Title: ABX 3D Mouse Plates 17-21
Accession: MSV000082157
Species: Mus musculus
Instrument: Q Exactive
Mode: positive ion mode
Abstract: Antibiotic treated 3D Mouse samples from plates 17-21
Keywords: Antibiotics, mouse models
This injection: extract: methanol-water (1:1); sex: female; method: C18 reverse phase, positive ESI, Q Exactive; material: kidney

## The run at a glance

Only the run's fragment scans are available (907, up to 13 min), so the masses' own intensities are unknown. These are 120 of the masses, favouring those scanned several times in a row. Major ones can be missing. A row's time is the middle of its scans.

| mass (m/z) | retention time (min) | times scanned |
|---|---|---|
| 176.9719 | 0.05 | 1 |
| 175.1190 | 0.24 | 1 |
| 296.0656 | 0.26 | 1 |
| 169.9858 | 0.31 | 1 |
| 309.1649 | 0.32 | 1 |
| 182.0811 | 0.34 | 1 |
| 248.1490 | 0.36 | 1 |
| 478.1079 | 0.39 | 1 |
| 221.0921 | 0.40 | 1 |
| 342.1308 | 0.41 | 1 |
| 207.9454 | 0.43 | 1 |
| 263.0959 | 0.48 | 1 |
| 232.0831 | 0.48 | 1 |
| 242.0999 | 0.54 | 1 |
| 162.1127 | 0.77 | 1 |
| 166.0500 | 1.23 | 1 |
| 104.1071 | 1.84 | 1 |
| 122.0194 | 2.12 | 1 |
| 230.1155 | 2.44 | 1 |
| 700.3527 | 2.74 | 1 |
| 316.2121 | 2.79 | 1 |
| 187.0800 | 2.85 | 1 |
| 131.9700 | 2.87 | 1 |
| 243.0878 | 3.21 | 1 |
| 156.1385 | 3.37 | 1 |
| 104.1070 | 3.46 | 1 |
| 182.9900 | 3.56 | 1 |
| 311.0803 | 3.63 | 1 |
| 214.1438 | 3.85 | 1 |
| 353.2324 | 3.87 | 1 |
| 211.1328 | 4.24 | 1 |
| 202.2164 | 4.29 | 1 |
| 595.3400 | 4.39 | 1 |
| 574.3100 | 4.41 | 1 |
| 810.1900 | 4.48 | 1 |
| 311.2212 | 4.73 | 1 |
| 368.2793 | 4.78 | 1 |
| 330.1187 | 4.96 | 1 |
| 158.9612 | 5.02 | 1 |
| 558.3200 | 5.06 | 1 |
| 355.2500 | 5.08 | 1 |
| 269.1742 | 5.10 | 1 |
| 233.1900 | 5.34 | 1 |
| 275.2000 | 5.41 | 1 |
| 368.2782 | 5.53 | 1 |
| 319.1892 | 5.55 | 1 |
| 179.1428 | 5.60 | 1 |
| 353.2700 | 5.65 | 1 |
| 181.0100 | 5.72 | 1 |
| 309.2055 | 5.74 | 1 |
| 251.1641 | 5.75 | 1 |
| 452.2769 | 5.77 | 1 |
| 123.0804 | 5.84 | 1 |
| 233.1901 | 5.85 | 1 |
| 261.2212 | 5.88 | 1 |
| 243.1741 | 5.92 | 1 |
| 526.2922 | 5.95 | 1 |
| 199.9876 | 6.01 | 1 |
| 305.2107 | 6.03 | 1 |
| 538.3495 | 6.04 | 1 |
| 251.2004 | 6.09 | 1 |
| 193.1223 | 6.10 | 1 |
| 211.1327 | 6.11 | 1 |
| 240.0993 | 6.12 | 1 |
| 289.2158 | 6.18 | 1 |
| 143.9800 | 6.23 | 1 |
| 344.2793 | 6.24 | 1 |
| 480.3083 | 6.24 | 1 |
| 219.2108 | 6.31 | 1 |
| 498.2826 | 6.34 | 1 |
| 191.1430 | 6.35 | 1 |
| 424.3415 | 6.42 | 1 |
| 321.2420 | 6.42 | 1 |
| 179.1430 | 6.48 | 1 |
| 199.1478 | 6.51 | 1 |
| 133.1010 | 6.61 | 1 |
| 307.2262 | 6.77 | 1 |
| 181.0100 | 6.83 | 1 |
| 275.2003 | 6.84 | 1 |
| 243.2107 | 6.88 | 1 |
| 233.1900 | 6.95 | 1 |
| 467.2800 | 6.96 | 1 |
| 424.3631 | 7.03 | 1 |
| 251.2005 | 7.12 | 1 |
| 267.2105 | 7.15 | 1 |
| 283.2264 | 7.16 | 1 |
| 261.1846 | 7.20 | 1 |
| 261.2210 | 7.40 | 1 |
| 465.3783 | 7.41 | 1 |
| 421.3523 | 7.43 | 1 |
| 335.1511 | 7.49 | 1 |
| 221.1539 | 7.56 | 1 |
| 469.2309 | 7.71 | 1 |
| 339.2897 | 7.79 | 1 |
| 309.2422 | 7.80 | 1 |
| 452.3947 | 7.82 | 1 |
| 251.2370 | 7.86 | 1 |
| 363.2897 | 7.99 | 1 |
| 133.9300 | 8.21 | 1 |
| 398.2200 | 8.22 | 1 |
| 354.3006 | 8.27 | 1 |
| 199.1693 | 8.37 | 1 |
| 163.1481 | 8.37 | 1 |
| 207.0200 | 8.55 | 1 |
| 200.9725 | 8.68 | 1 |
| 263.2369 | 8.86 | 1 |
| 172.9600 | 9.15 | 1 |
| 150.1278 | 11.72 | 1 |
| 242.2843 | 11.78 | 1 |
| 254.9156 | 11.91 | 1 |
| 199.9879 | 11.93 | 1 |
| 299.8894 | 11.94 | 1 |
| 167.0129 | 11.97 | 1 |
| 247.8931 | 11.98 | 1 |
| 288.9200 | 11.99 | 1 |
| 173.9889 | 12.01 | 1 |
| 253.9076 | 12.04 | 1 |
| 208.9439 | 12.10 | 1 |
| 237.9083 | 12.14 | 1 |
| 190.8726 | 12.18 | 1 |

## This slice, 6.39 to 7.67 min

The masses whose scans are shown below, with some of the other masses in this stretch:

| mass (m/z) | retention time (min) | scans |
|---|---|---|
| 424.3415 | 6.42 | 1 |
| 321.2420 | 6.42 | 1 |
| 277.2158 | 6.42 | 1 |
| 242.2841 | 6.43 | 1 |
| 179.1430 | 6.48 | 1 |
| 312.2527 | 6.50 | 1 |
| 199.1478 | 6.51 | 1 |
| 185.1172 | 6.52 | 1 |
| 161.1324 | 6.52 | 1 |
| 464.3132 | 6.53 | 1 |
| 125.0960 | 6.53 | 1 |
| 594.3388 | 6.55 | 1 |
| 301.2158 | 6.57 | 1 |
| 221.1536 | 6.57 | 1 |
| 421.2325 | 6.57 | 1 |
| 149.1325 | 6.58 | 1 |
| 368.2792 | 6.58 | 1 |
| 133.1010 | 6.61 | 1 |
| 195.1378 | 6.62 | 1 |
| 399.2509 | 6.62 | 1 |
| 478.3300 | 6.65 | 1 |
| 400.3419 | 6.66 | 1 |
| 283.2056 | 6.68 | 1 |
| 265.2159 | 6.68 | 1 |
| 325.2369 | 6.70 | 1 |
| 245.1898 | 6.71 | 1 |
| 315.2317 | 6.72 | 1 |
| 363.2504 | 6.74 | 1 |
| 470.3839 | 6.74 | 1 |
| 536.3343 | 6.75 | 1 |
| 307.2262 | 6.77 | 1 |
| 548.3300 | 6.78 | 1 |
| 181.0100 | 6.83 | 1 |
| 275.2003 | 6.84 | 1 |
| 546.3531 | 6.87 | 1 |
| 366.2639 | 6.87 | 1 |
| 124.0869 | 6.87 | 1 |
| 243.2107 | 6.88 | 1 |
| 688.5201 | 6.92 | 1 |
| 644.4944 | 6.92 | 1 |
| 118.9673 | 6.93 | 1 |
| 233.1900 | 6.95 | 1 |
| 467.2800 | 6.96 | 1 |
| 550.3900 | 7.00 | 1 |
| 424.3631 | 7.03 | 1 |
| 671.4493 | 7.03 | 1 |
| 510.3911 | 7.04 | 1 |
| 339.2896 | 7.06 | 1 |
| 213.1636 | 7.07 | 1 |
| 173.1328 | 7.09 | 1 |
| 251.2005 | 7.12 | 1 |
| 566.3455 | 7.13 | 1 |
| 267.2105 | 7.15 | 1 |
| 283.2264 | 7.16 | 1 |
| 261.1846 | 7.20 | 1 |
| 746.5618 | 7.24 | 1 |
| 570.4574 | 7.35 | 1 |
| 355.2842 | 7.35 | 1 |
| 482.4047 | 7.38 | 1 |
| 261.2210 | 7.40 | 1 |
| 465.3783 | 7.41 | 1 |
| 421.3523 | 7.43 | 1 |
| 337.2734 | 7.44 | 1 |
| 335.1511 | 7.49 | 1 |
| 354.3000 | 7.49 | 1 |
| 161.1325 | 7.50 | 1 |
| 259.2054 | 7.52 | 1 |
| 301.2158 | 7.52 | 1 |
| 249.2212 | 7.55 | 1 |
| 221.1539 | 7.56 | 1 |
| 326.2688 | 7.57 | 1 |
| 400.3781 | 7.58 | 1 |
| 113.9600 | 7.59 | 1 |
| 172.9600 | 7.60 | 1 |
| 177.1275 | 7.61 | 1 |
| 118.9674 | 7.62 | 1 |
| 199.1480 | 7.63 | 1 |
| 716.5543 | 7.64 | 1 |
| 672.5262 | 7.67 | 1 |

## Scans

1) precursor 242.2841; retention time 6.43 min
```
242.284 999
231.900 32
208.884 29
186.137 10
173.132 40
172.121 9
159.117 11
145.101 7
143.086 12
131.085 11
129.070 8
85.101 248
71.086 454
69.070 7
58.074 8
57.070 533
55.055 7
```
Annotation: The ion is C16H36N+. Estimated probability 1.00. Likely class: Organonitrogen compounds.
Peak formulas, by exact mass:
- 57.070: C4H9+
- 71.086: C5H11+
- 85.101: C6H13+
- 242.284: C16H36N+ (precursor)

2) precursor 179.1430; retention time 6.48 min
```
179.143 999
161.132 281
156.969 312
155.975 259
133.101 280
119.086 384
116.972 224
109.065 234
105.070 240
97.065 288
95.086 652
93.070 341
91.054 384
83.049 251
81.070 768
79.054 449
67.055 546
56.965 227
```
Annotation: The ion is C12H19O+. Estimated probability 0.99.
Peak formulas, by exact mass:
- 67.055: C5H7+
- 79.054: C6H7+
- 81.070: C6H9+ (C6H10O lost)
- 83.049: C5H7O+ (C7H12 lost)
- 91.054: C7H7+ (C5H12O lost)
- 93.070: C7H9+ (C5H10O lost)
- 95.086: C7H11+ (C5H8O lost)
- 97.065: C6H9O+ (C6H10 lost)
- 105.070: C8H9+ (C4H10O lost)
- 109.065: C7H9O+ (C5H10 lost)
- 119.086: C9H11+ (C3H8O lost)
- 133.101: C10H13+ (C2H6O lost)
- 161.132: C12H17+ (H2O lost)
- 179.143: C12H19O+ (precursor)

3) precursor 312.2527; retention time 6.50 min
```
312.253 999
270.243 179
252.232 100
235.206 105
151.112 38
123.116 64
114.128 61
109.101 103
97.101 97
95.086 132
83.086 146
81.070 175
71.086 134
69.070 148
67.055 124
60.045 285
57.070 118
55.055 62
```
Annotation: The ion is C18H34NO3+. Estimated probability 0.99.
Peak formulas, by exact mass:
- 55.055: C4H7+
- 57.070: C4H9+
- 60.045: C2H6NO+
- 67.055: C5H7+
- 69.070: C5H9+
- 71.086: C5H11+
- 81.070: C6H9+
- 83.086: C6H11+
- 95.086: C7H11+
- 97.101: C7H13+
- 109.101: C8H13+
- 114.128: C7H16N+
- 123.116: C9H15+
- 151.112: C10H15O+
- 235.206: C16H27O+ (C2H7NO2 lost)
- 252.232: C16H30NO+ (C2H4O2 lost)
- 270.243: C16H32NO2+ (C2H2O lost)
- 312.253: C18H34NO3+ (precursor)

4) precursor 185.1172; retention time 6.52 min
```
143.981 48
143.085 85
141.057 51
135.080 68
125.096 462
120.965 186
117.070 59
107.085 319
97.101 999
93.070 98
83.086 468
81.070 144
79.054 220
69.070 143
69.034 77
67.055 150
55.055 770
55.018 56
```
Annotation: Level 3: related to the [M+H-H2O]+ ion of Azelaic acid, O=C(O)CCCCCCCC(=O)O, with +CH2 (+14.0157 Da). Ion formula C10H17O3+. Suggests one more CH2 (methylated form or homolog). The formula is firmer than the structure.
Peak formulas, by exact mass:
- 55.018: C3H3O+
- 55.055: C4H7+
- 67.055: C5H7+
- 69.034: C4H5O+
- 69.070: C5H9+
- 79.054: C6H7+
- 81.070: C6H9+
- 83.086: C6H11+
- 93.070: C7H9+ (C3H8O3 lost)
- 97.101: C7H13+ (C3H4O3 lost)
- 107.085: C8H11+ (C2H6O3 lost)
- 125.096: C8H13O+ (C2H4O2 lost)
- 135.080: C9H11O+

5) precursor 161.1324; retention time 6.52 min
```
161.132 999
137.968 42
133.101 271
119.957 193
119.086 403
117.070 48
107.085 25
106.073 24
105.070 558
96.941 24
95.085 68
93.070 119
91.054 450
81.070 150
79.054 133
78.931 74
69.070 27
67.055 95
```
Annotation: The ion is C12H17+. Estimated probability 1.00.
Ranked candidates for C12H18O [M+H-H2O]+:
- 6% CC1(C)C2CC=C(C3(O)CC3)C1C2
- 6% 2-ethenyl-6-ethylidenebicyclo[2.2.2]octan-2-ol, C=CC1(O)CC2CCC1C(=CC)C2
- 88% something else
Peak formulas, by exact mass:
- 67.055: C5H7+ (C7H10 lost)
- 69.070: C5H9+ (C7H8 lost)
- 79.054: C6H7+ (C6H10 lost)
- 81.070: C6H9+ (C6H8 lost)
- 91.054: C7H7+ (C5H10 lost)
- 93.070: C7H9+ (C5H8 lost)
- 95.085: C7H11+ (C5H6 lost)
- 105.070: C8H9+ (C4H8 lost)
- 107.085: C8H11+ (C4H6 lost)
- 117.070: C9H9+ (C3H8 lost)
- 119.086: C9H11+ (C3H6 lost)
- 133.101: C10H13+ (C2H4 lost)
- 161.132: C12H17+ (precursor)

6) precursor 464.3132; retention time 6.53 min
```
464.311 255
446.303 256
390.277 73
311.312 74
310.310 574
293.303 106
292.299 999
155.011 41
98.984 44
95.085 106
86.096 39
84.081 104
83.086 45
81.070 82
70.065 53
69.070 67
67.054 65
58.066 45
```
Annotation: C23H47NO6P+; most likely C23H46NO6P as [M+H]+. No structure assigned. Estimated probability 0.98. Likely class: Glycerophospholipids.
Ranked candidates for C23H46NO6P [M+H]+:
- 13% CCCCCC=CCC=CCCCCCCCCNCCOP(=O)(O)OCC(O)CO (in silico)
- 87% something else
Peak formulas, by exact mass:
- 58.066: C3H8N+
- 67.054: C5H7+
- 69.070: C5H9+
- 70.065: C4H8N+
- 81.070: C6H9+
- 83.086: C6H11+
- 84.081: C5H10N+
- 95.085: C7H11+
- 98.984: H4O4P+
- 155.011: C3H8O5P+
- 292.299: C20H38N+
- 310.310: C20H40NO+
- 390.277: C20H41NO4P+ (C3H6O2 lost)
- 446.303: C23H45NO5P+ (H2O lost)
- 464.311: C23H47NO6P+ (precursor)

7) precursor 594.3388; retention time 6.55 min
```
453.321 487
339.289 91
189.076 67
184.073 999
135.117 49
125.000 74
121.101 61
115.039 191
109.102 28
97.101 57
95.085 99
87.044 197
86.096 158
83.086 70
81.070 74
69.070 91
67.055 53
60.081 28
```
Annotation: The ion is C28H53NO10P+. Estimated probability 0.96. Likely class: Glycerophospholipids.
Peak formulas, by exact mass:
- 67.055: C5H7+
- 69.070: C5H9+
- 81.070: C6H9+
- 83.086: C6H11+
- 86.096: C5H12N+
- 87.044: C4H7O2+
- 95.085: C7H11+
- 97.101: C7H13+
- 115.039: C5H7O3+
- 121.101: C9H13+
- 125.000: C2H6O4P+
- 135.117: C10H15+
- 184.073: C5H15NO4P+
- 189.076: C8H13O5+
- 339.289: C21H39O3+
- 453.321: C26H45O6+

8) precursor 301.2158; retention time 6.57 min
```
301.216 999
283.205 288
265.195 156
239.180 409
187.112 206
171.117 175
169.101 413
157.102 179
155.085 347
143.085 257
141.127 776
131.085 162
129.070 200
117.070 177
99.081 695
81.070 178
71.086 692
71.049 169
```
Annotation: The ion is C20H29O2+. Estimated probability 0.99.
Peak formulas, by exact mass:
- 71.049: C4H7O+
- 71.086: C5H11+
- 81.070: C6H9+
- 99.081: C6H11O+
- 117.070: C9H9+
- 129.070: C10H9+
- 131.085: C10H11+
- 141.127: C9H17O+
- 143.085: C11H11+
- 155.085: C12H11+
- 157.102: C12H13+
- 169.101: C13H13+
- 171.117: C13H15+
- 187.112: C13H15O+
- 239.180: C18H23+ (C2H6O2 lost)
- 265.195: C20H25+ (2 H2O lost)
- 283.205: C20H27O+ (H2O lost)
- 301.216: C20H29O2+ (precursor)

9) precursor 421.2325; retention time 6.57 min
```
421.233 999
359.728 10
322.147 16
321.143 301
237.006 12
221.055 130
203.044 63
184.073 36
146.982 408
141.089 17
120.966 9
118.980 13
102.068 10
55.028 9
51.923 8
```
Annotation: C18H39NaO7P+; most likely C18H39O7P as [M+Na]+. No structure assigned. Estimated probability 1.00. Likely class: Organic phosphoric acids and derivatives.
Ranked candidates for C18H39O7P [M+Na]+:
- 17% Tri(butoxyethyl)phosphate, CCCCOCCOP(=O)(OCCOCCCC)OCCOCCCC
- 83% something else
Peak formulas, by exact mass:
- 141.089: C6H14NaO2+
- 146.982: C2H5NaO4P+
- 203.044: C6H13NaO4P+
- 221.055: C6H15NaO5P+
- 321.143: C12H27NaO6P+
- 421.233: C18H39NaO7P+ (precursor)

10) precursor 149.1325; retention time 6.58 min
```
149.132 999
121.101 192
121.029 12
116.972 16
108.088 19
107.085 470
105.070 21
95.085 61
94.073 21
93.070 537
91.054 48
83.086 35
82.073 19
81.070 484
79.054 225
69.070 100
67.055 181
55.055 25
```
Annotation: The ion is C11H17+. Estimated probability 1.00.
Peak formulas, by exact mass:
- 55.055: C4H7+ (C7H10 lost)
- 67.055: C5H7+ (C6H10 lost)
- 69.070: C5H9+ (C6H8 lost)
- 79.054: C6H7+ (C5H10 lost)
- 81.070: C6H9+ (C5H8 lost)
- 83.086: C6H11+ (C5H6 lost)
- 91.054: C7H7+ (C4H10 lost)
- 93.070: C7H9+ (C4H8 lost)
- 95.085: C7H11+ (C4H6 lost)
- 107.085: C8H11+ (C3H6 lost)
- 121.101: C9H13+ (C2H4 lost)
- 149.132: C11H17+ (precursor)

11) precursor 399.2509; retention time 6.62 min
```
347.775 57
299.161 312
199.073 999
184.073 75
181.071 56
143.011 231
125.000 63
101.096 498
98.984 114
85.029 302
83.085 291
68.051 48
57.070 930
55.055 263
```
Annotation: Elutes with scan 9, and together they fit one molecule, C18H39O7P, as [M+Na]+ there and [M+H]+ here. C18H39O7P, seen as [M+H]+; assigned to Tri(butoxyethyl)phosphate, CCCCOCCOP(=O)(OCCOCCCC)OCCOCCCC. Estimated probability 0.96. Likely class: Organic phosphoric acids and derivatives.
Ranked candidates for C18H39O7P [M+H]+:
- 96% Tri(butoxyethyl)phosphate, CCCCOCCOP(=O)(OCCOCCCC)OCCOCCCC
- 4% something else
Peak formulas, by exact mass:
- 55.055: C4H7+
- 57.070: C4H9+ (piece *CCCC)
- 83.085: C6H11+
- 85.029: C4H5O2+
- 98.984: H4O4P+
- 101.096: C6H13O+ (piece *CCOCCCC)
- 125.000: C2H6O4P+
- 143.011: C2H8O5P+
- 199.073: C6H16O5P+
- 299.161: C12H28O6P+ (piece *OP(=O)(OCCOCCCC)OCCOCCCC)

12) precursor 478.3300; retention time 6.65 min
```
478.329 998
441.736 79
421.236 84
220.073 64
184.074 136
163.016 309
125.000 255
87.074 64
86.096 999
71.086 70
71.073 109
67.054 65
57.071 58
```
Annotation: The ion is C24H49NO6P+. Estimated probability 1.00. Likely class: Glycerophospholipids.
Peak formulas, by exact mass:
- 57.071: C4H9+
- 67.054: C5H7+
- 71.086: C5H11+
- 86.096: C5H12N+
- 125.000: C2H6O4P+
- 163.016: C5H8O4P+
- 184.074: C5H15NO4P+
- 220.073: C8H15NO4P+
- 478.329: C24H49NO6P+ (precursor)

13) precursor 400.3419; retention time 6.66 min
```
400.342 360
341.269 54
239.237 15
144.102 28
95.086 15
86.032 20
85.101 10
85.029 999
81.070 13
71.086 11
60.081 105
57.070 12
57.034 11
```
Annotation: The ion is C23H46NO4+. Estimated probability 1.00. Likely class: Fatty Acyls.
Peak formulas, by exact mass:
- 60.081: C3H10N+
- 85.029: C4H5O2+
- 341.269: C20H37O4+ (C3H9N lost)
- 400.342: C23H46NO4+ (precursor)

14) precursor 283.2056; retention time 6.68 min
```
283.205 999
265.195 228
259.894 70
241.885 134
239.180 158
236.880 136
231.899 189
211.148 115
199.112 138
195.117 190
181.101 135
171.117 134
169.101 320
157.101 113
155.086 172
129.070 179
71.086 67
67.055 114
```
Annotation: The ion is C20H27O+. Estimated probability 0.98.
Peak formulas, by exact mass:
- 67.055: C5H7+
- 71.086: C5H11+
- 129.070: C10H9+
- 155.086: C12H11+
- 157.101: C12H13+
- 169.101: C13H13+
- 171.117: C13H15+
- 181.101: C14H13+
- 195.117: C15H15+ (C5H12O lost)
- 199.112: C14H15O+ (C6H12 lost)
- 211.148: C16H19+ (C4H8O lost)
- 239.180: C18H23+ (C2H4O lost)
- 265.195: C20H25+ (H2O lost)
- 283.205: C20H27O+ (precursor)

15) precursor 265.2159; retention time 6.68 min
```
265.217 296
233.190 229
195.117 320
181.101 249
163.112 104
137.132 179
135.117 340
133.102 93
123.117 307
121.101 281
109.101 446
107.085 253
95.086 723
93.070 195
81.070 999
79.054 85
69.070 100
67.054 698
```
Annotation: The ion is C17H29O2+. Estimated probability 1.00. Likely class: Fatty Acyls.
Peak formulas, by exact mass:
- 67.054: C5H7+
- 69.070: C5H9+
- 79.054: C6H7+
- 81.070: C6H9+
- 93.070: C7H9+
- 95.086: C7H11+
- 107.085: C8H11+
- 109.101: C8H13+
- 121.101: C9H13+
- 123.117: C9H15+
- 133.102: C10H13+
- 135.117: C10H15+
- 137.132: C10H17+
- 163.112: C11H15O+
- 233.190: C16H25O+ (CH4O lost)
- 265.217: C17H29O2+ (precursor)

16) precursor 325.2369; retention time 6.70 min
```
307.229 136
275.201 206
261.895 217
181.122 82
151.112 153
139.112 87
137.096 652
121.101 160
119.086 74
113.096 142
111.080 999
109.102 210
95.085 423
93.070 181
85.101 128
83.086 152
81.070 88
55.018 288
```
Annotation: Tentatively the lipid FA 18:3;O2 methyl ester (C19H32O4, [M+H]+). Estimated probability 0.51.
Peak formulas, by exact mass:
- 55.018: C3H3O+
- 81.070: C6H9+
- 83.086: C6H11+
- 85.101: C6H13+
- 93.070: C7H9+
- 95.085: C7H11+
- 109.102: C8H13+
- 111.080: C7H11O+
- 113.096: C7H13O+
- 119.086: C9H11+
- 121.101: C9H13+
- 137.096: C9H13O+
- 139.112: C9H15O+
- 151.112: C10H15O+
- 181.122: C11H17O2+
- 275.201: C18H27O2+

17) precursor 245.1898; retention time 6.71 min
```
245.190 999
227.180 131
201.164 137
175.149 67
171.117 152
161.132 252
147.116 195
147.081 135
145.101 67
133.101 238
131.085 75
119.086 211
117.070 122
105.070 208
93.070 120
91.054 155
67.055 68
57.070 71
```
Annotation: The ion is C17H25O+. Estimated probability 1.00.
Peak formulas, by exact mass:
- 57.070: C4H9+
- 67.055: C5H7+
- 91.054: C7H7+
- 93.070: C7H9+
- 105.070: C8H9+
- 117.070: C9H9+
- 119.086: C9H11+
- 131.085: C10H11+
- 133.101: C10H13+
- 145.101: C11H13+
- 147.081: C10H11O+ (C7H14 lost)
- 147.116: C11H15+ (C6H10O lost)
- 161.132: C12H17+ (C5H8O lost)
- 171.117: C13H15+ (C4H10O lost)
- 175.149: C13H19+ (C4H6O lost)
- 201.164: C15H21+ (C2H4O lost)
- 227.180: C17H23+ (H2O lost)
- 245.190: C17H25O+ (precursor)

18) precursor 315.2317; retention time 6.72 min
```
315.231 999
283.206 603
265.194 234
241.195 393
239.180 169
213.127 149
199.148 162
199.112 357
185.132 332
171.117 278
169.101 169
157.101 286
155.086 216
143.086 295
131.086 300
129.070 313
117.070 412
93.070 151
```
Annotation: The ion is C21H31O2+. Estimated probability 1.00.
Peak formulas, by exact mass:
- 93.070: C7H9+
- 117.070: C9H9+
- 129.070: C10H9+
- 131.086: C10H11+
- 143.086: C11H11+
- 155.086: C12H11+
- 157.101: C12H13+
- 169.101: C13H13+
- 171.117: C13H15+
- 185.132: C14H17+
- 199.112: C14H15O+
- 199.148: C15H19+
- 213.127: C15H17O+
- 239.180: C18H23+ (C3H8O2 lost)
- 241.195: C18H25+ (C3H6O2 lost)
- 265.194: C20H25+
- 283.206: C20H27O+ (CH4O lost)
- 315.231: C21H31O2+ (precursor)

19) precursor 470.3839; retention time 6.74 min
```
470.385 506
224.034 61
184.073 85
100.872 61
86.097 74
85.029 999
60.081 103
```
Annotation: Level 3: CAR 20:1;O | C27H51NO5 | [M+H]+.
Peak formulas, by exact mass:
- 60.081: C3H10N+
- 85.029: C4H5O2+
- 86.097: C5H12N+
- 470.385: C27H52NO5+ (precursor)

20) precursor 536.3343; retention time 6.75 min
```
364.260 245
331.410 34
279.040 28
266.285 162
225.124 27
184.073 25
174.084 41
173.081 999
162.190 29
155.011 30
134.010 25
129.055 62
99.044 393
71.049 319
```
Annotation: The ion is C26H51NO8P+. Estimated probability 0.98. Likely class: Glycerophospholipids.
Peak formulas, by exact mass:
- 71.049: C4H7O+
- 99.044: C5H7O2+
- 129.055: C6H9O3+
- 173.081: C8H13O4+
- 266.285: C18H36N+
- 364.260: C18H39NO4P+

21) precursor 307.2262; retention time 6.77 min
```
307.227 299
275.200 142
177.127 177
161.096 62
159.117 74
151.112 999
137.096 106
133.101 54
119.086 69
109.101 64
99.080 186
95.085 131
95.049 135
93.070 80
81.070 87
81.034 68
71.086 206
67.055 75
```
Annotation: Elutes with scan 16, and the two masses fit one molecule, C19H32O4, as [M+H]+ there and [M+H-H2O]+ here. So this ion is probably C19H31O3+.
Ranked candidates for C19H30O3 [M+H]+:
- 8% methyl 9-(5-pentylfuran-2-yl)non-8-enoate, CCCCCc1ccc(C=CCCCCCCC(=O)OC)o1
- 4% CCC=CCC1C(=O)C=CC1CCCCCCCC(=O)OC
- 88% something else
Peak formulas, by exact mass:
- 67.055: C5H7+
- 71.086: C5H11+
- 81.034: C5H5O+
- 81.070: C6H9+
- 93.070: C7H9+
- 95.049: C6H7O+
- 95.085: C7H11+
- 99.080: C6H11O+
- 109.101: C8H13+
- 119.086: C9H11+
- 133.101: C10H13+
- 137.096: C9H13O+
- 151.112: C10H15O+
- 159.117: C12H15+
- 161.096: C11H13O+
- 177.127: C12H17O+
- 275.200: C18H27O2+ (CH4O lost)
- 307.227: C19H31O3+ (precursor)

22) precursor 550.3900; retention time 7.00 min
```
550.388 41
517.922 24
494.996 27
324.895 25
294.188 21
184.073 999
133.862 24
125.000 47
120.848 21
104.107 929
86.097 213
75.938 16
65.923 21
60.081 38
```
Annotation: The ion is C28H57NO7P+. Estimated probability 1.00. Likely class: Glycerophospholipids.
Peak formulas, by exact mass:
- 86.097: C5H12N+
- 104.107: C5H14NO+
- 125.000: C2H6O4P+
- 184.073: C5H15NO4P+
- 550.388: C28H57NO7P+ (precursor)

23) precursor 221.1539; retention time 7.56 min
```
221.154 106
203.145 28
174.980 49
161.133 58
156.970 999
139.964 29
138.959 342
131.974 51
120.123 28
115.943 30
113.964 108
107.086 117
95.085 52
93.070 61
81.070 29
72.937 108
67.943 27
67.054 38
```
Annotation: Best ion formula, uncertain: C14H21O2+. Much of the strong signal is not assigned to this ion.

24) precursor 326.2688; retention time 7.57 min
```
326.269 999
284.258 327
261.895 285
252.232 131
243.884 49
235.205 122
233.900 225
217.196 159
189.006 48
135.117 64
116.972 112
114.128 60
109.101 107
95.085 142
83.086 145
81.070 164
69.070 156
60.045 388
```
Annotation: The ion is C19H36NO3+. A better scan would help confirm this. Estimated probability 0.91.
Peak formulas, by exact mass:
- 60.045: C2H6NO+
- 69.070: C5H9+
- 81.070: C6H9+
- 83.086: C6H11+
- 95.085: C7H11+
- 109.101: C8H13+
- 114.128: C7H16N+
- 135.117: C10H15+
- 217.196: C16H25+
- 235.205: C16H27O+ (C3H9NO2 lost)
- 252.232: C16H30NO+ (C3H6O2 lost)
- 284.258: C17H34NO2+ (C2H2O lost)
- 326.269: C19H36NO3+ (precursor)

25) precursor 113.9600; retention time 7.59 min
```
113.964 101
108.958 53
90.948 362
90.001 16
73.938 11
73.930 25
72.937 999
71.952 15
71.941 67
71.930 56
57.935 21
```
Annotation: Likely inorganic or metal-containing ion. Estimated probability 0.80.

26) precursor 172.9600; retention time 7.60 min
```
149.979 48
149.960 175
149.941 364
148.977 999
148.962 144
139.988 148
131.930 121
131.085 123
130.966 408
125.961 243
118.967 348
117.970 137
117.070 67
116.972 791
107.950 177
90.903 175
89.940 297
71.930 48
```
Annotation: Likely inorganic or metal-containing ion. Estimated probability 0.80.

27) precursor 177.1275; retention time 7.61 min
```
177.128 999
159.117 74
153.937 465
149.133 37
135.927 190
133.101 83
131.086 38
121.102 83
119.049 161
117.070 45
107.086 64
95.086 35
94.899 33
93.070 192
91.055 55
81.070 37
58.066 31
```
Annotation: The ion is C12H17O+. Estimated probability 1.00.
Peak formulas, by exact mass:
- 81.070: C6H9+ (C6H8O lost)
- 91.055: C7H7+ (C5H10O lost)
- 93.070: C7H9+ (C5H8O lost)
- 95.086: C7H11+ (C5H6O lost)
- 107.086: C8H11+ (C4H6O lost)
- 117.070: C9H9+ (C3H8O lost)
- 119.049: C8H7O+ (C4H10 lost)
- 121.102: C9H13+ (C3H4O lost)
- 131.086: C10H11+ (C2H6O lost)
- 133.101: C10H13+ (C2H4O lost)
- 149.133: C11H17+ (CO lost)
- 159.117: C12H15+ (H2O lost)
- 177.128: C12H17O+ (precursor)

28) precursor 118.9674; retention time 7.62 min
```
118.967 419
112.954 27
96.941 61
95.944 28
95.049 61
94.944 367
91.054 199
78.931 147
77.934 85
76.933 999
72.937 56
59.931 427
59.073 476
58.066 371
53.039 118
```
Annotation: Likely inorganic or metal-containing ion. Estimated probability 0.80.

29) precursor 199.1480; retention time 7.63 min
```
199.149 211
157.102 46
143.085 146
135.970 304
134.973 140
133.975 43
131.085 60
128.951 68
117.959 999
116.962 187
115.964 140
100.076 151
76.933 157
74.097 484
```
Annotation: Best ion formula, uncertain: C15H19+. The call may need more than this one scan. Much of the strong signal is not assigned to this ion.

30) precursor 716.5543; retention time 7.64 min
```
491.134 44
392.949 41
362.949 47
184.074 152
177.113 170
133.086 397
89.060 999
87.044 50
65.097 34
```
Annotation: Tentatively CCCCCCCCCCCCCCOCCOCCOCCOCCOCCOCCOCCOCCOCCOCCOCCO or a related isomer (C36H74O12, [M+NH4]+). Estimated probability 0.63. Likely class: Organooxygen compounds.
Peak formulas, by exact mass:
- 87.044: C4H7O2+
- 89.060: C4H9O2+
- 133.086: C6H13O3+
- 177.113: C8H17O4+

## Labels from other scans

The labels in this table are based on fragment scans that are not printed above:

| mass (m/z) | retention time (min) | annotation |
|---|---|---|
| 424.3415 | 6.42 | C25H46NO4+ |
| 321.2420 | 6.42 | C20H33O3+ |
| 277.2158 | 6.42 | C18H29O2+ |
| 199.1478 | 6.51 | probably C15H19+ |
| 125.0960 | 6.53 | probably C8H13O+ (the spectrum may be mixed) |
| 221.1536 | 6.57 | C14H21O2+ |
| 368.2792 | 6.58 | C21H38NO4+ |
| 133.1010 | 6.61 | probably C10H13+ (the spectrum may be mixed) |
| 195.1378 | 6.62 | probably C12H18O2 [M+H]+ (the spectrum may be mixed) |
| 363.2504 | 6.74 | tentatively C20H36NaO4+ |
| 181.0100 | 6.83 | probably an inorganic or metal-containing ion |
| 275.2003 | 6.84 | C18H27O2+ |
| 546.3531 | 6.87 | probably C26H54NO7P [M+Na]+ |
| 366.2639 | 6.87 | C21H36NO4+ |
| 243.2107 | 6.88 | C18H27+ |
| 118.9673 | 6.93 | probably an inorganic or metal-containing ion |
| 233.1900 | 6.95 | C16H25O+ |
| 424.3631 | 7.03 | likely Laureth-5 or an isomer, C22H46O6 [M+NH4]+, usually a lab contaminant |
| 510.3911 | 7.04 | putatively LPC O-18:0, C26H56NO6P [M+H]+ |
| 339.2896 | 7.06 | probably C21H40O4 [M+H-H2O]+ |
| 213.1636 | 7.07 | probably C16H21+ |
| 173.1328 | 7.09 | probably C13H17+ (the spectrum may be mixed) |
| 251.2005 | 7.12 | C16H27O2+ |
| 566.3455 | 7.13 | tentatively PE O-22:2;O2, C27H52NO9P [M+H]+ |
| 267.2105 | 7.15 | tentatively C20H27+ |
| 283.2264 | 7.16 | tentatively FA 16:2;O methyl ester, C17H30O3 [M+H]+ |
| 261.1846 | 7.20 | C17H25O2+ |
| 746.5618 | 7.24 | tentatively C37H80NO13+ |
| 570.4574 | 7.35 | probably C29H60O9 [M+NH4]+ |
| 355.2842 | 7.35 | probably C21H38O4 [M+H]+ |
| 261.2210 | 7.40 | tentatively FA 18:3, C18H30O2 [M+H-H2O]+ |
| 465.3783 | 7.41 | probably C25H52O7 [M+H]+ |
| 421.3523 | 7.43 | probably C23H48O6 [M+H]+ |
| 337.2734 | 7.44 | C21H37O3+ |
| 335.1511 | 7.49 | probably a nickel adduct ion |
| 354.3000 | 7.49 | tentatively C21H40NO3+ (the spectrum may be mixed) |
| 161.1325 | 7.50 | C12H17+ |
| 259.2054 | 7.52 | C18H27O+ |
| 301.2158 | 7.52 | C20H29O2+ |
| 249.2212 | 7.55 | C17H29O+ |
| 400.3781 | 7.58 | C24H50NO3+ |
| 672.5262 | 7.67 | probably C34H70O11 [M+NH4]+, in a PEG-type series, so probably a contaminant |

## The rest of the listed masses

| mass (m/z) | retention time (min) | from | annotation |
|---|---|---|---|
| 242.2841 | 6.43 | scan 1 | C16H36N+ |
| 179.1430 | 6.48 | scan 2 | C12H19O+ |
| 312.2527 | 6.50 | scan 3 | C18H34NO3+ |
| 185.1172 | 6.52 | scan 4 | C10H17O3+ |
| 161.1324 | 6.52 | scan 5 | C12H17+ |
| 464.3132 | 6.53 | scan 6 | probably C23H46NO6P [M+H]+ |
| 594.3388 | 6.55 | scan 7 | C28H53NO10P+ |
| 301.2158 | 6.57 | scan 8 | C20H29O2+ |
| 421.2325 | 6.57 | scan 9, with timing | probably [M+Na]+ of the molecule that gives 399.2509 (Tri(butoxyethyl)phosphate), usually a lab contaminant |
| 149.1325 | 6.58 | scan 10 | C11H17+ |
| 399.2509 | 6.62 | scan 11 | Tri(butoxyethyl)phosphate, C18H39O7P [M+H]+, usually a lab contaminant |
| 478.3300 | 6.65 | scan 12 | C24H49NO6P+ |
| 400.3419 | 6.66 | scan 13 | C23H46NO4+ |
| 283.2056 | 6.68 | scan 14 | C20H27O+ |
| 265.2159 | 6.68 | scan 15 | C17H29O2+ |
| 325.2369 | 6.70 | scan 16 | tentatively FA 18:3;O2 methyl ester, C19H32O4 [M+H]+ |
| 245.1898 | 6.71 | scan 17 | C17H25O+ |
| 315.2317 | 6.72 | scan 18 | C21H31O2+ |
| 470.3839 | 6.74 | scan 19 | CAR 20:1;O, C27H51NO5 [M+H]+ |
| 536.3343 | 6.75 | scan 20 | C26H51NO8P+ |
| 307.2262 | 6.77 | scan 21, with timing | probably [M+H-H2O]+ of the molecule that gives 325.2369 (tentatively FA 18:3;O2 methyl ester) |
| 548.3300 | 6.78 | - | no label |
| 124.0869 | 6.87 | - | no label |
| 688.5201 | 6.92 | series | likely a PEG-type polymer or detergent, in a series with steps of C2H4O |
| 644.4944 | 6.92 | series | likely a PEG-type polymer or detergent, in a series with steps of C2H4O |
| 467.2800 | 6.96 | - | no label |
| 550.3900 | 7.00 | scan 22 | C28H57NO7P+ |
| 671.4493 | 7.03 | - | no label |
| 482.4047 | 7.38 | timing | probably [M+NH4]+ of the molecule that gives 465.3783 (C25H52O7) |
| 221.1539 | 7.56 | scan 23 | tentatively C14H21O2+ (the spectrum may be mixed) |
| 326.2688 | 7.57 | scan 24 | probably C19H36NO3+ |
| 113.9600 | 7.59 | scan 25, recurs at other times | probably an inorganic or metal-containing ion (perhaps background, or a peak's tail) |
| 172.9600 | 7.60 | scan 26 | probably an inorganic or metal-containing ion |
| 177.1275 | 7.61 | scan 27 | C12H17O+ |
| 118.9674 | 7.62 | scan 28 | probably an inorganic or metal-containing ion |
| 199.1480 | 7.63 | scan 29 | tentatively C15H19+ (the spectrum may be mixed) |
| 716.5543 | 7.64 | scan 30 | tentatively CCCCCCCCCCCCCCOCCOCCOCCOCCOCCOCCOCCOCCOCCOCCOCCO or an isomer, C36H74O12 [M+NH4]+, usually a lab contaminant |

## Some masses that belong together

- At 6.62 min, 2 masses probably come from one molecule, Tri(butoxyethyl)phosphate (C18H39O7P), usually a lab contaminant: 399.2509 [M+H]+ and 421.2325 [M+Na]+.
- At 6.70 min, 2 masses probably come from one molecule, tentatively FA 18:3;O2 methyl ester (C19H32O4): 325.2369 [M+H]+ and 307.2262 [M+H-H2O]+.
- At 7.41 min, 2 masses probably come from one molecule, C25H52O7: 465.3783 [M+H]+ and 482.4047 [M+NH4]+.